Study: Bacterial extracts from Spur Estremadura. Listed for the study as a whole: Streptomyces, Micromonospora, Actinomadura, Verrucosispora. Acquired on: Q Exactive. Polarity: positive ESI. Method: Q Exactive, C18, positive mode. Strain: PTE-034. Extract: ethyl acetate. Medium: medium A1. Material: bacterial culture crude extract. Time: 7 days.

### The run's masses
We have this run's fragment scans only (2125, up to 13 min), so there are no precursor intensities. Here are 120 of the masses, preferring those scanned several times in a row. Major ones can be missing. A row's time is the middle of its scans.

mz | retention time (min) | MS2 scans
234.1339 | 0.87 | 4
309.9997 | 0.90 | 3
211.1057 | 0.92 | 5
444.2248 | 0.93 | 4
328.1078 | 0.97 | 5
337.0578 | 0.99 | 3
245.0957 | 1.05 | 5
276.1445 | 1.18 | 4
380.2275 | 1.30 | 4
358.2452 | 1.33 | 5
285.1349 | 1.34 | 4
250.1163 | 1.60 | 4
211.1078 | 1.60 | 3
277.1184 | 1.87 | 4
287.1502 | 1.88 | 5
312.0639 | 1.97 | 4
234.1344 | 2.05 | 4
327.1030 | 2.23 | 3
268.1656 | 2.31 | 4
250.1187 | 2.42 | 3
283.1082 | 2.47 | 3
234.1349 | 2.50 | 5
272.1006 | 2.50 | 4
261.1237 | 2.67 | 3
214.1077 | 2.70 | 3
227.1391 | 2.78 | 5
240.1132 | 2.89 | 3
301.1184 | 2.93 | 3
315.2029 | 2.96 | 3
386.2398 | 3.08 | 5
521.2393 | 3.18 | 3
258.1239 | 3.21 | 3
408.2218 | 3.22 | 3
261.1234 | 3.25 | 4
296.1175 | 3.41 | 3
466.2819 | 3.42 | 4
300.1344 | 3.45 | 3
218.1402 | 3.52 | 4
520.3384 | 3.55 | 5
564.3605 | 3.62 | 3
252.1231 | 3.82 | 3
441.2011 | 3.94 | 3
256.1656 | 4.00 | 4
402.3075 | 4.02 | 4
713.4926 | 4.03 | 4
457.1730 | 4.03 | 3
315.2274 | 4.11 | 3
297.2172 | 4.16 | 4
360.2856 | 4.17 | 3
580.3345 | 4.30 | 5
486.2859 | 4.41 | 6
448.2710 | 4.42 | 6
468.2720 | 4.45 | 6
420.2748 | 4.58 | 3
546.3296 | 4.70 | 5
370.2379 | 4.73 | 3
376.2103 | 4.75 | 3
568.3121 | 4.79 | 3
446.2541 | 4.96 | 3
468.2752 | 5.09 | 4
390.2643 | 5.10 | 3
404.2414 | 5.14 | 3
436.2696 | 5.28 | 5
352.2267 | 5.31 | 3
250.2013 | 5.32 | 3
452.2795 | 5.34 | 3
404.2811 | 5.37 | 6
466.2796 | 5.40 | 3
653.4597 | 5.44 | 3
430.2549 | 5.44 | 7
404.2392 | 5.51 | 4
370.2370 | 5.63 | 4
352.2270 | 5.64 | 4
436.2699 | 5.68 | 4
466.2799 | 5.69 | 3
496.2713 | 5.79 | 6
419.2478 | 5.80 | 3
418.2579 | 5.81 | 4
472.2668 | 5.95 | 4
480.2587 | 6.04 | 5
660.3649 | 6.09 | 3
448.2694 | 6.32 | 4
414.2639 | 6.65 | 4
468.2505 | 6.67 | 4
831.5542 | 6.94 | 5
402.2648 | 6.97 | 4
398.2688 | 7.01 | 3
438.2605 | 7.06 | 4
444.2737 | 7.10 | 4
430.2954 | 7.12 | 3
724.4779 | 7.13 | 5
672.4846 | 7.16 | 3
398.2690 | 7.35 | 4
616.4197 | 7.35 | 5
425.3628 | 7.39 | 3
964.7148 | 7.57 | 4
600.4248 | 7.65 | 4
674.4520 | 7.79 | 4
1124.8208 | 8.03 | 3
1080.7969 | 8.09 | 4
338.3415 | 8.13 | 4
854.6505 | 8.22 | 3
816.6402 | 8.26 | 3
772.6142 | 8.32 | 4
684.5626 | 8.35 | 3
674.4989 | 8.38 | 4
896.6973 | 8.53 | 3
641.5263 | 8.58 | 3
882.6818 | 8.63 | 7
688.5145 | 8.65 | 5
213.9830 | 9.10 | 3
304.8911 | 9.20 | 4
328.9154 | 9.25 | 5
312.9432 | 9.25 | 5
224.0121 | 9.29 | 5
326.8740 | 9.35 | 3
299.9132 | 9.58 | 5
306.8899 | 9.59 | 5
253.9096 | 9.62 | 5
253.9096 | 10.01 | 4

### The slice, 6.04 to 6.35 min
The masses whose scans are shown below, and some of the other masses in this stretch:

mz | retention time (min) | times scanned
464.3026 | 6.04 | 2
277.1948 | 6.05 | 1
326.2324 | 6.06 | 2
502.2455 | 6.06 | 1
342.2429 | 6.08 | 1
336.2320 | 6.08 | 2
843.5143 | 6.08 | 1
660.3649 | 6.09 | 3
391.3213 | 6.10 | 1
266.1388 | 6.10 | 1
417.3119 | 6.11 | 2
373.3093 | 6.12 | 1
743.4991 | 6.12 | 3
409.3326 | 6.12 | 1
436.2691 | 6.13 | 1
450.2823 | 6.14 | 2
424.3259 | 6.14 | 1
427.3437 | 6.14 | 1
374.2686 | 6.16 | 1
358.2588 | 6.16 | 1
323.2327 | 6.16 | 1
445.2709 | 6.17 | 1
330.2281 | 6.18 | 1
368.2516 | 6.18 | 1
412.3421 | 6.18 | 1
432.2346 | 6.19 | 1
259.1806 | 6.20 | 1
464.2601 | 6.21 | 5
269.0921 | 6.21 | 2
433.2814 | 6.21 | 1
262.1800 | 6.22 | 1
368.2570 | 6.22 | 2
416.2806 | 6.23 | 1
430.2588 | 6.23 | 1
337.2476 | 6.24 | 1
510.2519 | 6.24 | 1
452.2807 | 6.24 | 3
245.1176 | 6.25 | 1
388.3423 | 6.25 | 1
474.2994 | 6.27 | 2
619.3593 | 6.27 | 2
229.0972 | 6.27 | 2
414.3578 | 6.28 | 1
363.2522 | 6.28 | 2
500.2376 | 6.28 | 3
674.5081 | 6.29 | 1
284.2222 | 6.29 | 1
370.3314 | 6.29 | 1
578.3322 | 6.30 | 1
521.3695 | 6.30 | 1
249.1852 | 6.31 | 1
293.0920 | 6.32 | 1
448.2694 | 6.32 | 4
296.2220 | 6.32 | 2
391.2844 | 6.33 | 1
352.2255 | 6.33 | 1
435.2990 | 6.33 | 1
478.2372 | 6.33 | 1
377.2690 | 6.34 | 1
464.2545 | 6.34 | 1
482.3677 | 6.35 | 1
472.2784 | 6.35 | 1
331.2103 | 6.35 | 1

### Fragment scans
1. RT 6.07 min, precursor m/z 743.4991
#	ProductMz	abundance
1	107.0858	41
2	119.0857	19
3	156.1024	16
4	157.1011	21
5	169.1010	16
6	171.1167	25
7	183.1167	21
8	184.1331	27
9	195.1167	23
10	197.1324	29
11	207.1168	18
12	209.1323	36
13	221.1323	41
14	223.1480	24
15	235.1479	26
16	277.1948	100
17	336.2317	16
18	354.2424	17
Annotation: Ion formula C46H67N2O6+; adduct and structure open.
Ranked candidates for C23H33NO3 [2M+H]+:
CC(=O)NCC(O)CCCC=C(C)C=C(C)c1ccc(C)cc1C=CCO: 0.19
not listed: 0.81
Peak assignments:
107.0858 C8H11+
119.0857 C9H11+
156.1024 C8H14NO2+
157.1011 C12H13+
169.1010 C13H13+
171.1167 C13H15+
183.1167 C14H15+
184.1331 C10H18NO2+
195.1167 C15H15+
197.1324 C15H17+
207.1168 C16H15+
209.1323 C16H17+
221.1323 C17H17+
223.1480 C17H19+
235.1479 C18H19+
277.1948 C21H25+
336.2317 C23H30NO+
354.2424 C23H32NO2+

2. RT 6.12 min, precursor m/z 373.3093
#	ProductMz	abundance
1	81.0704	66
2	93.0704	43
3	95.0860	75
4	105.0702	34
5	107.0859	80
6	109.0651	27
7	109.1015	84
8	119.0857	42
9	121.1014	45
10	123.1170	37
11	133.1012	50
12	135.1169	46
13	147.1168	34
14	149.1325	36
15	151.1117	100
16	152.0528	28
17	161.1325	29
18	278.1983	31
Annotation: Ion formula C25H41O2+; adduct and structure open.
Peak assignments:
81.0704 C6H9+
93.0704 C7H9+
95.0860 C7H11+
105.0702 C8H9+
107.0859 C8H11+
109.0651 C7H9O+
109.1015 C8H13+
119.0857 C9H11+
121.1014 C9H13+
123.1170 C9H15+
133.1012 C10H13+
135.1169 C10H15+
147.1168 C11H15+
149.1325 C11H17+
151.1117 C10H15O+
161.1325 C12H17+

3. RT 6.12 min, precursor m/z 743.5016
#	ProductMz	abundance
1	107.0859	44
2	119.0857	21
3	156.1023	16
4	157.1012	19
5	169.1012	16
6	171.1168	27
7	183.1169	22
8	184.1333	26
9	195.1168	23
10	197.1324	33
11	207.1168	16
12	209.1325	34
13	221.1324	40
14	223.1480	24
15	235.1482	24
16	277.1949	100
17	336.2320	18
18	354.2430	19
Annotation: Ion formula C46H67N2O6+; adduct and structure open.
Ranked candidates for C23H33NO3 [2M+H]+:
CC(=O)NCC(O)CCCC=C(C)C=C(C)c1ccc(C)cc1C=CCO: 0.19
not listed: 0.81
Peak assignments:
107.0859 C8H11+
119.0857 C9H11+
156.1023 C8H14NO2+
157.1012 C12H13+
169.1012 C13H13+
171.1168 C13H15+
183.1169 C14H15+
184.1333 C10H18NO2+
195.1168 C15H15+
197.1324 C15H17+
207.1168 C16H15+
209.1325 C16H17+
221.1324 C17H17+
223.1480 C17H19+
235.1482 C18H19+
277.1949 C21H25+
336.2320 C23H30NO+
354.2430 C23H32NO2+

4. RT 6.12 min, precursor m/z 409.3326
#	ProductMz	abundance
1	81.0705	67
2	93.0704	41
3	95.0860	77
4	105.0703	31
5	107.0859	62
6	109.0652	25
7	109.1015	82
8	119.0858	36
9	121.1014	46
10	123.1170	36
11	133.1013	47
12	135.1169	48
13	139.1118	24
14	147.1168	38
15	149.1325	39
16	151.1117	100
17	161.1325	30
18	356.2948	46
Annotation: Ion formula C25H45O4+; adduct and structure open.
Peak assignments:
81.0705 C6H9+
93.0704 C7H9+
95.0860 C7H11+
105.0703 C8H9+
107.0859 C8H11+
109.0652 C7H9O+
109.1015 C8H13+
119.0858 C9H11+
121.1014 C9H13+
123.1170 C9H15+
133.1013 C10H13+
135.1169 C10H15+
139.1118 C9H15O+
147.1168 C11H15+
149.1325 C11H17+
151.1117 C10H15O+
161.1325 C12H17+

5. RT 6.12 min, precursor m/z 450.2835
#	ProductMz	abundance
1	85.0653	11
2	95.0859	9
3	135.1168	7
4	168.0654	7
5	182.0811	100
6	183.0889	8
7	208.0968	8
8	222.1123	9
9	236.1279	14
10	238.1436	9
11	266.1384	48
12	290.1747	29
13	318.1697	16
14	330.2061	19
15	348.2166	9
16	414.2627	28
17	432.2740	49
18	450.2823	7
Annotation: Likely formula C25H39NO6 ([M+H]+, ion C25H40NO6+).
Peak assignments:
85.0653 C5H9O+
95.0859 C7H11+
135.1168 C10H15+
168.0654 C8H10NO3+
182.0811 C9H12NO3+
208.0968 C11H14NO3+
222.1123 C12H16NO3+
236.1279 C13H18NO3+
238.1436 C13H20NO3+
266.1384 C14H20NO4+ (C11H20O2 lost)
290.1747 C17H24NO3+ (C8H16O3 lost)
318.1697 C18H24NO4+ (C7H16O2 lost)
330.2061 C20H28NO3+ (C5H12O3 lost)
348.2166 C20H30NO4+ (C5H10O2 lost)
414.2627 C25H36NO4+ (2 H2O lost)
432.2740 C25H38NO5+ (H2O lost)
450.2823 C25H40NO6+ (precursor)

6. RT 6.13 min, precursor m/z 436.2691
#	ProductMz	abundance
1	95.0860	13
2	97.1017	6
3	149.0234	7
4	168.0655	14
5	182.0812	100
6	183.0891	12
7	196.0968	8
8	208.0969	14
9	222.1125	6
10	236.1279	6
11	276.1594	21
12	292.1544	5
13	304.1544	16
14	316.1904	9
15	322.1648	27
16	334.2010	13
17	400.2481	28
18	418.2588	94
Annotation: Likely formula C24H37NO6 ([M+H]+, ion C24H38NO6+). Class: Prenol lipids.
Peak assignments:
95.0860 C7H11+
97.1017 C7H13+
149.0234 C8H5O3+
168.0655 C8H10NO3+
182.0812 C9H12NO3+
183.0891 C9H13NO3+•
196.0968 C10H14NO3+
208.0969 C11H14NO3+
222.1125 C12H16NO3+
236.1279 C13H18NO3+
276.1594 C16H22NO3+ (C8H16O3 lost)
292.1544 C16H22NO4+ (C8H16O2 lost)
304.1544 C17H22NO4+ (C7H16O2 lost)
316.1904 C19H26NO3+ (C5H12O3 lost)
322.1648 C17H24NO5+ (C7H14O lost)
334.2010 C19H28NO4+ (C5H10O2 lost)
400.2481 C24H34NO4+ (2 H2O lost)
418.2588 C24H36NO5+ (H2O lost)

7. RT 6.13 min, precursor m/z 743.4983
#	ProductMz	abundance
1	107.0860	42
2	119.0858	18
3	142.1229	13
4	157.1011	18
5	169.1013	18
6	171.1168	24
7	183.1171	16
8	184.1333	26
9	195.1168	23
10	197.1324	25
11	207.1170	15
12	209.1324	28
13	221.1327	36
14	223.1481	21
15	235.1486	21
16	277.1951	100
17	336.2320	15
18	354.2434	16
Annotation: Ion formula C46H67N2O6+; adduct and structure open.
Ranked candidates for C23H33NO3 [2M+H]+:
CC(=O)NCC(O)CCCC=C(C)C=C(C)c1ccc(C)cc1C=CCO: 0.19
not listed: 0.81
Peak assignments:
107.0860 C8H11+
119.0858 C9H11+
142.1229 C8H16NO+
157.1011 C12H13+
169.1013 C13H13+
171.1168 C13H15+
183.1171 C14H15+
184.1333 C10H18NO2+
195.1168 C15H15+
197.1324 C15H17+
207.1170 C16H15+
209.1324 C16H17+
221.1327 C17H17+
223.1481 C17H19+
235.1486 C18H19+
277.1951 C21H25+
336.2320 C23H30NO+
354.2434 C23H32NO2+

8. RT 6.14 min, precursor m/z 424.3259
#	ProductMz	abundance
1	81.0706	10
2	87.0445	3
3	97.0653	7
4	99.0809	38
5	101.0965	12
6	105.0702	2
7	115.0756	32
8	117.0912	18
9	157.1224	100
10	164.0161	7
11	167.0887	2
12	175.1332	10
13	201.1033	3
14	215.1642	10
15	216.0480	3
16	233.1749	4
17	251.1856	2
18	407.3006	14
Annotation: Tentatively C=CCOCC(C)OCC(C)OCC(C)OCC(C)OCC(C)OCC(C)O (C21H42O7, [M+NH4]+). Class: Organooxygen compounds.
Ranked candidates for C21H42O7 [M+NH4]+:
C=CCOCC(C)OCC(C)OCC(C)OCC(C)OCC(C)OCC(C)O: 0.61
not listed: 0.39
Peak assignments:
81.0706 C6H9+
97.0653 C6H9O+
99.0809 C6H11O+
101.0965 C6H13O+
115.0756 C6H11O2+
117.0912 C6H13O2+
157.1224 C9H17O2+
175.1332 C9H19O3+
215.1642 C12H23O3+
233.1749 C12H25O4+ (C9H21NO3 lost)
407.3006 C21H43O7+ (NH3 lost)

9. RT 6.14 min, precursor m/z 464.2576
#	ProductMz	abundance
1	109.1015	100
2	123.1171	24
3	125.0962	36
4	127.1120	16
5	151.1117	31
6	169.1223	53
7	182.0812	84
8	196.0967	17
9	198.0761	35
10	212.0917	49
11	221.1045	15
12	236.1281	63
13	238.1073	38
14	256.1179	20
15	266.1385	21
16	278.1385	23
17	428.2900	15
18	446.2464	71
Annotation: Precursor loses H2O to 446.2464. Low-mass fragments fit 123.1171 C9H15+, 109.1015 C8H13+. Ranked ion formulas (unconfirmed): C24H38N3O4S+ 0.38; C25H39NO5P+ 0.21.

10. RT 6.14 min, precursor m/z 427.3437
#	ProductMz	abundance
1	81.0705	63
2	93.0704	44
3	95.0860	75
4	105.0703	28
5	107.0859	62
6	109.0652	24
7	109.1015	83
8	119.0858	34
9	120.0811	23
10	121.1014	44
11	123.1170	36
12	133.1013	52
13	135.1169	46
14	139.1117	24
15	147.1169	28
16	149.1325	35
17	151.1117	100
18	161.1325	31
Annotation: Ranked ion formulas (unconfirmed): C25H47O5+ 0.57; C26H43N4O+ 0.13. Top candidate: [M+H]+ of C25H46O5. Under C25H47O5+: assigned product ions: 161.1325 C12H17+, 151.1117 C10H15O+, 149.1325 C11H17+, 147.1169 C11H15+, 139.1117 C9H15O+, 135.1169 C10H15+, 133.1013 C10H13+, 123.1170 C9H15+, 121.1014 C9H13+, 119.0858 C9H11+, 109.1015 C8H13+, 109.0652 C7H9O+, 107.0859 C8H11+, 105.0703 C8H9+, 95.0860 C7H11+, 93.0704 C7H9+, 81.0705 C6H9+.

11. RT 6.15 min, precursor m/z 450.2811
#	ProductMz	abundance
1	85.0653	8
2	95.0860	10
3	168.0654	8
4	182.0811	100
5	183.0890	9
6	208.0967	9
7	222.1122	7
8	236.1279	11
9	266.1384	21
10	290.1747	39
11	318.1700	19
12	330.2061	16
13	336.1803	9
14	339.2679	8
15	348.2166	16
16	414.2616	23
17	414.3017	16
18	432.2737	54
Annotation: Precursor loses 2 H2O to 414.2616. Low-mass fragments fit 95.0860 C7H11+, 85.0653 C5H9O+. Ranked ion formulas (unconfirmed): C23H41NNaO6+ 0.39.

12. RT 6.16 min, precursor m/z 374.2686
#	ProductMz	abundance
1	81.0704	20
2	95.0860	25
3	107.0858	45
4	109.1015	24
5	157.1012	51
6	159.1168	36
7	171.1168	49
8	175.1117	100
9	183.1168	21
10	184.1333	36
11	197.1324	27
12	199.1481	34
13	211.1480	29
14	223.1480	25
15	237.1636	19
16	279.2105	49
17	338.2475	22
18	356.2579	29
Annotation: Ion formula C23H36NO3+; adduct and structure open.
Peak assignments:
81.0704 C6H9+
95.0860 C7H11+
107.0858 C8H11+
109.1015 C8H13+
157.1012 C12H13+
159.1168 C12H15+
171.1168 C13H15+
175.1117 C12H15O+ (C11H21NO2 lost)
183.1168 C14H15+ (C9H21NO3 lost)
184.1333 C10H18NO2+ (C13H18O lost)
197.1324 C15H17+ (C8H19NO3 lost)
199.1481 C15H19+ (C8H17NO3 lost)
211.1480 C16H19+ (C7H17NO3 lost)
279.2105 C21H27+
338.2475 C23H32NO+ (2 H2O lost)
356.2579 C23H34NO2+ (H2O lost)

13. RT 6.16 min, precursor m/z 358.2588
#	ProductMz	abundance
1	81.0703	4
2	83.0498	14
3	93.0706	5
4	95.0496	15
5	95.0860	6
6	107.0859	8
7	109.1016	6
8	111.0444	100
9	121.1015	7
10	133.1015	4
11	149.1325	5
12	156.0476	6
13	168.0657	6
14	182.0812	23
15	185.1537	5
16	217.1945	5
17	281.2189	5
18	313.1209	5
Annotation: Ion formula probably C19H36NO5+.
Peak assignments:
81.0703 C6H9+
83.0498 C5H7O+
93.0706 C7H9+
95.0496 C6H7O+
95.0860 C7H11+
107.0859 C8H11+
109.1016 C8H13+
111.0444 C6H7O2+
121.1015 C9H13+
133.1015 C10H13+
149.1325 C11H17+
168.0657 C8H10NO3+
182.0812 C9H12NO3+
185.1537 C11H21O2+ (C8H15NO3 lost)
217.1945 C16H25+

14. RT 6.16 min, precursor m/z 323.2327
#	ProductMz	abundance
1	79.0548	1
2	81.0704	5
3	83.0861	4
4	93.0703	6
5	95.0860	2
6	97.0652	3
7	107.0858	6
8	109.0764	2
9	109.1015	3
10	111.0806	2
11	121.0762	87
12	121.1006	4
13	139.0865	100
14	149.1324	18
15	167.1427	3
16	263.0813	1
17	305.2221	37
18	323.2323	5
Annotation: Likely formula C18H30N2O3 ([M+H]+, ion C18H31N2O3+).
Peak assignments:
81.0704 C6H9+
83.0861 C6H11+
93.0703 C7H9+
107.0858 C8H11+
121.0762 C7H9N2+
121.1006 C9H13+
139.0865 C7H11N2O+ (C11H20O2 lost)
149.1324 C11H17+ (C7H14N2O3 lost)
305.2221 C18H29N2O2+ (H2O lost)
323.2323 C18H31N2O3+ (precursor)

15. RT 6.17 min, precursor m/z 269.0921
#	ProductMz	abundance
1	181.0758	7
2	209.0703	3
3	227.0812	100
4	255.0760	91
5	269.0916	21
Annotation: Likely formula C15H12N2O3 ([M+H]+, ion C15H13N2O3+). Class: Harmala alkaloids.
Ranked candidates for C15H12N2O3 [M+H]+:
COC(=O)c1cc2c([nH]c3ccccc32)c(C(C)=O)n1: 0.25
COC(=O)c1cc2c([nH]c3ccccc32)c(C=CO)n1 (in silico): 0.05
COC(=O)c1nc(C=O)c2[nH]c3ccccc3c2c1C: 0.05
not listed: 0.65
Peak assignments:
181.0758 C12H9N2+ (C3H4O3 lost)
227.0812 C13H11N2O2+ (C2H2O lost)
255.0760 C14H11N2O3+ (CH2 lost)
269.0916 C15H13N2O3+ (precursor)

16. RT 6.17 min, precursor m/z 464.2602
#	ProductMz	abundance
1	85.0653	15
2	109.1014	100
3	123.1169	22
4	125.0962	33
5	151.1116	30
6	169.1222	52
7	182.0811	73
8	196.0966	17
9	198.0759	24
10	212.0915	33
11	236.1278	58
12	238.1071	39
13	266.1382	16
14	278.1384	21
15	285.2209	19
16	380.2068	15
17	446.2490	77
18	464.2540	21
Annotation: Precursor loses H2O to 446.2490. Low-mass fragments fit 123.1169 C9H15+, 109.1014 C8H13+, 85.0653 C5H9O+.

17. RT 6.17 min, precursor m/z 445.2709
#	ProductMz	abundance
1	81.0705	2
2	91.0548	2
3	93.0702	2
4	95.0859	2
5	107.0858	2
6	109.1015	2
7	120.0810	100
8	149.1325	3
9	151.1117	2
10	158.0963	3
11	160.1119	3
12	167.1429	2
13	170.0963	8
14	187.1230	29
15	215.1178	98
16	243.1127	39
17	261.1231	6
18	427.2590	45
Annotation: Ion formula probably C25H37N2O5+.
Peak assignments:
120.0810 C8H10N+
170.0963 C12H12N+
187.1230 C12H15N2+
215.1178 C13H15N2O+
243.1127 C14H15N2O2+
261.1231 C14H17N2O3+ (C11H20O2 lost)
427.2590 C25H35N2O4+ (H2O lost)

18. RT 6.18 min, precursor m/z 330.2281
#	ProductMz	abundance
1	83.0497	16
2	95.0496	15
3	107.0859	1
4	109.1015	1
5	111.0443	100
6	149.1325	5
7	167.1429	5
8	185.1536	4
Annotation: Likely formula C17H28O5 ([M+NH4]+, ion C17H32NO5+).
Ranked candidates for C17H28O5 [M+NH4]+:
O=C(CCCCCCCCCCO)OCc1ccc(CO)o1 (in silico): 0.21
not listed: 0.79
Peak assignments:
83.0497 C5H7O+
95.0496 C6H7O+
111.0443 C6H7O2+
149.1325 C11H17+ (C6H15NO5 lost)
167.1429 C11H19O+ (C6H13NO4 lost)

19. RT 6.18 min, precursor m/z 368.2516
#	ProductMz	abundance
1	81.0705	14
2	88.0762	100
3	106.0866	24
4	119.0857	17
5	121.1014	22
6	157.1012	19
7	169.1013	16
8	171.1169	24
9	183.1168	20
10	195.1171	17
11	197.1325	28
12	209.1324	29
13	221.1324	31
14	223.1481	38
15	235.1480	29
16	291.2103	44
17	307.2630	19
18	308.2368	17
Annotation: Low-mass fragments fit 157.1012 C12H13+, 121.1014 C9H13+, 119.0857 C9H11+, 106.0866 C4H12NO2+, 88.0762 C4H10NO+, 81.0705 C6H9+.

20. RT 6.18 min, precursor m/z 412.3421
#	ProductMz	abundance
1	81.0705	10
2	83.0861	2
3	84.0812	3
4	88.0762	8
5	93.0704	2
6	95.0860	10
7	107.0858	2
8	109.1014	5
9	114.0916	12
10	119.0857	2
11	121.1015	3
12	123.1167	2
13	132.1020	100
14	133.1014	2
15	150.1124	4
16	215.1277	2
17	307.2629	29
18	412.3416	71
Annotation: Ion formula C24H46NO4+; adduct and structure open.
Peak assignments:
81.0705 C6H9+
88.0762 C4H10NO+
95.0860 C7H11+
109.1014 C8H13+
114.0916 C6H12NO+
132.1020 C6H14NO2+
307.2629 C20H35O2+ (C4H11NO2 lost)
412.3416 C24H46NO4+ (precursor)

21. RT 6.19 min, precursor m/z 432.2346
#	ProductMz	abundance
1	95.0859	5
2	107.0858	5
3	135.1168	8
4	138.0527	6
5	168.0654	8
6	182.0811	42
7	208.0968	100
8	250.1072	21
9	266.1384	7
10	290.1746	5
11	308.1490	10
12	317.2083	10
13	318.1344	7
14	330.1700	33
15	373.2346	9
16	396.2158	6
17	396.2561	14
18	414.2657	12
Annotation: Precursor loses HCl to 396.2561. Low-mass fragments fit 135.1168 C10H15+, 107.0858 C8H11+.

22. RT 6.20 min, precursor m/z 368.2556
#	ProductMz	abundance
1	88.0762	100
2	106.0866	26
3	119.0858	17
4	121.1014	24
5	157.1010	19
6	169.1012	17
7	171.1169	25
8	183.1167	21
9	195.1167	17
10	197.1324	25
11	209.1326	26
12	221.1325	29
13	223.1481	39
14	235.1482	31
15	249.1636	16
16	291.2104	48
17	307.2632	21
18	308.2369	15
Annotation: Low-mass fragments fit 171.1169 C13H15+, 157.1010 C12H13+, 121.1014 C9H13+, 119.0858 C9H11+, 106.0866 C4H12NO2+, 88.0762 C4H10NO+. Ranked ion formulas (unconfirmed): C17H39NO5P+ 0.10.

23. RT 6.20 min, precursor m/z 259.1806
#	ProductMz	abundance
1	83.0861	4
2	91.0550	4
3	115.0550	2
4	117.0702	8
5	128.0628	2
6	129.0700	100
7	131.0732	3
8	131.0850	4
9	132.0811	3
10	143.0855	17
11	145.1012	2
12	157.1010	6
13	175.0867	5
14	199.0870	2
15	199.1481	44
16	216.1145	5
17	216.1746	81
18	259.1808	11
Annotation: Ion formula probably C16H23N2O+.
Peak assignments:
83.0861 C6H11+ (C10H12N2O lost)
117.0702 C9H9+ (C7H14N2O lost)
129.0700 C10H9+ (C6H14N2O lost)
131.0850 C10H11+ (C6H12N2O lost)
143.0855 C11H11+ (C5H12N2O lost)
157.1010 C12H13+ (C4H10N2O lost)
175.0867 C10H11N2O+ (C6H12 lost)
199.1481 C15H19+ (CH4N2O lost)
216.1746 C15H22N+ (HNCO lost)
259.1808 C16H23N2O+ (precursor)

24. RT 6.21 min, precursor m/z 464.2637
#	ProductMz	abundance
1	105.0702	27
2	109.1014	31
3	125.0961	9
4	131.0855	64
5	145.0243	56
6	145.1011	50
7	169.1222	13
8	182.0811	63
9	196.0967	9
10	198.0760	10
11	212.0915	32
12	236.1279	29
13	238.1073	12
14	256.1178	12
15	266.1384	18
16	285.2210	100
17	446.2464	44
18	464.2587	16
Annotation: Low-mass fragments fit 145.1011 C11H13+, 131.0855 C10H11+, 109.1014 C8H13+, 105.0702 C8H9+. Ranked ion formulas (unconfirmed): C25H38NO7+ 0.41.

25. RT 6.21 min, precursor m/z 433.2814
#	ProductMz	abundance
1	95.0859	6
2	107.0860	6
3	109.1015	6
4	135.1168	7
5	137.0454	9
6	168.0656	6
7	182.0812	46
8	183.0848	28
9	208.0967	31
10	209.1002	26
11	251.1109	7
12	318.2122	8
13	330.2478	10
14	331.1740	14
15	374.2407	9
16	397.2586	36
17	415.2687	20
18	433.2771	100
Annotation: Precursor loses 2 H2O to 397.2586. Low-mass fragments fit 135.1168 C10H15+, 109.1015 C8H13+, 107.0860 C8H11+, 95.0859 C7H11+.

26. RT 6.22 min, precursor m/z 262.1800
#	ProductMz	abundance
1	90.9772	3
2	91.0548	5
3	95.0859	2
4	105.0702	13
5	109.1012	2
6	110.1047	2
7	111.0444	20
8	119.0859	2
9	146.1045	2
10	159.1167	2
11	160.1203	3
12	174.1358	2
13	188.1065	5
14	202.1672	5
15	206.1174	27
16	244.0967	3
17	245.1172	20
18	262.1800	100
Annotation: Likely formula C16H23NO2 ([M+H]+, ion C16H24NO2+).
Peak assignments:
91.0548 C7H7+ (C9H17NO2 lost)
95.0859 C7H11+ (C9H13NO2 lost)
105.0702 C8H9+ (C8H15NO2 lost)
109.1012 C8H13+ (C8H11NO2 lost)
111.0444 C6H7O2+ (C10H17N lost)
119.0859 C9H11+ (C7H13NO2 lost)
159.1167 C12H15+ (C4H9NO2 lost)
188.1065 C12H14NO+ (C4H10O lost)
206.1174 C12H16NO2+ (C4H8 lost)
262.1800 C16H24NO2+ (precursor)

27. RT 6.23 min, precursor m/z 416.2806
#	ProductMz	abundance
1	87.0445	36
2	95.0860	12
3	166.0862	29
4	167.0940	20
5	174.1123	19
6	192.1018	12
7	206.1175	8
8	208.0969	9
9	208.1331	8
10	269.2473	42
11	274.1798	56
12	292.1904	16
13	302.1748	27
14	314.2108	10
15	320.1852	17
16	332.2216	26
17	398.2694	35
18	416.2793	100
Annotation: Ion formula C25H38NO4+; adduct and structure open.
Peak assignments:
87.0445 C4H7O2+
95.0860 C7H11+
166.0862 C9H12NO2+
167.0940 C9H13NO2+•
174.1123 C8H16NO3+
192.1018 C11H14NO2+
206.1175 C12H16NO2+
208.0969 C11H14NO3+
208.1331 C12H18NO2+
269.2473 C17H33O2+ (C8H5NO2 lost)
274.1798 C17H24NO2+ (C8H14O2 lost)
292.1904 C17H26NO3+ (C8H12O lost)
302.1748 C18H24NO3+ (C7H14O lost)
314.2108 C20H28NO2+ (C5H10O2 lost)
320.1852 C18H26NO4+ (C7H12 lost)
332.2216 C20H30NO3+ (C5H8O lost)
398.2694 C25H36NO3+ (H2O lost)
416.2793 C25H38NO4+ (precursor)

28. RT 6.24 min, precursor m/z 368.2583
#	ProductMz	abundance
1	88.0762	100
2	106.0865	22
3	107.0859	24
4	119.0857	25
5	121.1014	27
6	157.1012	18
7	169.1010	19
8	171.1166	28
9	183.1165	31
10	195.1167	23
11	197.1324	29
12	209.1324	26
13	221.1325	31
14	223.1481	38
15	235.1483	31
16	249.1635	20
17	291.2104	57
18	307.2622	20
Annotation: Level 4: C24H34NO2+.
Peak assignments:
88.0762 C4H10NO+
106.0865 C4H12NO2+
107.0859 C8H11+
119.0857 C9H11+
121.1014 C9H13+
157.1012 C12H13+
169.1010 C13H13+ (C11H21NO2 lost)
171.1166 C13H15+ (C11H19NO2 lost)
183.1165 C14H15+ (C10H19NO2 lost)
195.1167 C15H15+ (C9H19NO2 lost)
197.1324 C15H17+ (C9H17NO2 lost)
209.1324 C16H17+ (C8H17NO2 lost)
221.1325 C17H17+ (C7H17NO2 lost)
223.1481 C17H19+ (C7H15NO2 lost)
235.1483 C18H19+ (C6H15NO2 lost)
249.1635 C19H21+ (C5H13NO2 lost)
291.2104 C22H27+ (C2H7NO2 lost)

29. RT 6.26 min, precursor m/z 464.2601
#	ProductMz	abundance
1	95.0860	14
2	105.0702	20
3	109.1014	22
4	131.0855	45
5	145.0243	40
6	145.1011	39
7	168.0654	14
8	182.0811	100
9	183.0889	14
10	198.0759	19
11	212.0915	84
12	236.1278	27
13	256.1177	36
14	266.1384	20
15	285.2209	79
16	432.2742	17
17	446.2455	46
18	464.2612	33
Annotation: Low-mass fragments fit 145.1011 C11H13+, 131.0855 C10H11+, 109.1014 C8H13+, 105.0702 C8H9+, 95.0860 C7H11+. Ranked ion formulas (unconfirmed): C23H39NNaO7+ 0.39.

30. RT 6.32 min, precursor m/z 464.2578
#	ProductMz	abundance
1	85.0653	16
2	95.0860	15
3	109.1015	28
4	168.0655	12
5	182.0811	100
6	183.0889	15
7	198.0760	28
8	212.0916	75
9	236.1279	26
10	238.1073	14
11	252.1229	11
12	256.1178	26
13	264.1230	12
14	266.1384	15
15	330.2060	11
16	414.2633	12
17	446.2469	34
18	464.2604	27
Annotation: Precursor loses H2O to 446.2469. Ranked ion formulas (unconfirmed): C24H38N3O4S+ 0.50; C25H39NO5P+ 0.18. Top candidate: [M+H]+ of C24H37N3O4S. Under C24H38N3O4S+: peaks explained: 446.2469 C24H36N3O3S+, 330.2060 C20H28NO3+, 266.1384 C14H20NO4+, 264.1230 C14H18NO4+, 252.1229 C13H18NO4+, 238.1073 C12H16NO4+, 236.1279 C13H18NO3+, 212.0916 C10H14NO4+, 198.0760 C9H12NO4+, 182.0811 C9H12NO3+, 168.0655 C8H10NO3+, 109.1015 C8H13+, 95.0860 C7H11+, 85.0653 C5H9O+.

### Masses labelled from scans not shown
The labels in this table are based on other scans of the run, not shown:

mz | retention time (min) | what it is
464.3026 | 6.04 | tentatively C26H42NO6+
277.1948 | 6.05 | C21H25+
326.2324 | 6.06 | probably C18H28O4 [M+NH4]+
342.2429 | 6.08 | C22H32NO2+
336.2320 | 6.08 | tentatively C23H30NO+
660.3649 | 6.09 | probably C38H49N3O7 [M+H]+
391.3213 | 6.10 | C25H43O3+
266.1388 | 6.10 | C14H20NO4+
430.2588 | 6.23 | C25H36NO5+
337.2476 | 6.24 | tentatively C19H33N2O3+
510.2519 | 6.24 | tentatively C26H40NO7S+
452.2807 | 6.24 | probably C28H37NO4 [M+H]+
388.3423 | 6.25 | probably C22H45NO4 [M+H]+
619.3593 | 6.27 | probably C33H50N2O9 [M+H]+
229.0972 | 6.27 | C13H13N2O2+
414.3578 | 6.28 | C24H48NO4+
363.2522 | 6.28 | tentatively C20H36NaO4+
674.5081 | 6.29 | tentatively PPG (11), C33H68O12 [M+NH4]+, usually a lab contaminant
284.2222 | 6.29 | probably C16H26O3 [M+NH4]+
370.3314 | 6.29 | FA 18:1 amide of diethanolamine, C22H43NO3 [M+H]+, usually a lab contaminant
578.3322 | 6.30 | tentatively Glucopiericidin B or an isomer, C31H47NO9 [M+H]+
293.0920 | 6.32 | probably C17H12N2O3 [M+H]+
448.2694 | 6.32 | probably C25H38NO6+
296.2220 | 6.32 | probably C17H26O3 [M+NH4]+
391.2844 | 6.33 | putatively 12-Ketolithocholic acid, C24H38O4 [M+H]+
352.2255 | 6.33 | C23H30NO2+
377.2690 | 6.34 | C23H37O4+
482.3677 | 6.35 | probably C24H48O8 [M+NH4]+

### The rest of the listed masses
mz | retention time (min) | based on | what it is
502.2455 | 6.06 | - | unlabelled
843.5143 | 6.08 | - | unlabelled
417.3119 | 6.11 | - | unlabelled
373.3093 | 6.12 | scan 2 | C25H41O2+
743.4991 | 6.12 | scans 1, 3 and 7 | C46H67N2O6+
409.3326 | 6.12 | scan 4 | C25H45O4+
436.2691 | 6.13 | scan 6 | probably C24H37NO6 [M+H]+
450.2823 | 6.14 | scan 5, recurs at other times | probably C25H39NO6 [M+H]+ (perhaps background, or a peak's tail)
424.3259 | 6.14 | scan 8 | tentatively C=CCOCC(C)OCC(C)OCC(C)OCC(C)OCC(C)OCC(C)O, C21H42O7 [M+NH4]+, usually a lab contaminant
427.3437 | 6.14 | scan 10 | unlabelled
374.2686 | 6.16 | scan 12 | C23H36NO3+
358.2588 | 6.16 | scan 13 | tentatively C19H36NO5+
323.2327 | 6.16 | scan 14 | probably C18H30N2O3 [M+H]+
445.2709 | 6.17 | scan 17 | tentatively C25H37N2O5+
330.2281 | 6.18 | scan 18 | probably C17H28O5 [M+NH4]+
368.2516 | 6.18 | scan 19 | unlabelled
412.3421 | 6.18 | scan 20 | C24H46NO4+
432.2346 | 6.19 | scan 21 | unlabelled
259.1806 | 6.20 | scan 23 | tentatively C16H23N2O+
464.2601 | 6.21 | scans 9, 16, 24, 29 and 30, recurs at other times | unlabelled (perhaps background, or a peak's tail)
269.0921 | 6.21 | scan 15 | probably C15H12N2O3 [M+H]+
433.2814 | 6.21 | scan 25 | unlabelled
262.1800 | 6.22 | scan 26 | probably C16H23NO2 [M+H]+
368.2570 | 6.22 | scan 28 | C24H34NO2+
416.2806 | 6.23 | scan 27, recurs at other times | C25H38NO4+ (perhaps background, or a peak's tail)
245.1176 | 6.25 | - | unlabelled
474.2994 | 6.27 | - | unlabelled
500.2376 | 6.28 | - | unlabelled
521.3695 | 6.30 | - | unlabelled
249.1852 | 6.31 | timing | probably [M+H-H2O]+ of the molecule that gives 284.2222 (C16H26O3)
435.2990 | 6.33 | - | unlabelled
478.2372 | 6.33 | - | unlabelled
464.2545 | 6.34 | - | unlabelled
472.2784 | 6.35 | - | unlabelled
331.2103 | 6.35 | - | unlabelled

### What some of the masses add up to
- At 6.29 min, 2 masses probably come from one molecule, C16H26O3: 284.2222 [M+NH4]+ and 249.1852 [M+H-H2O]+.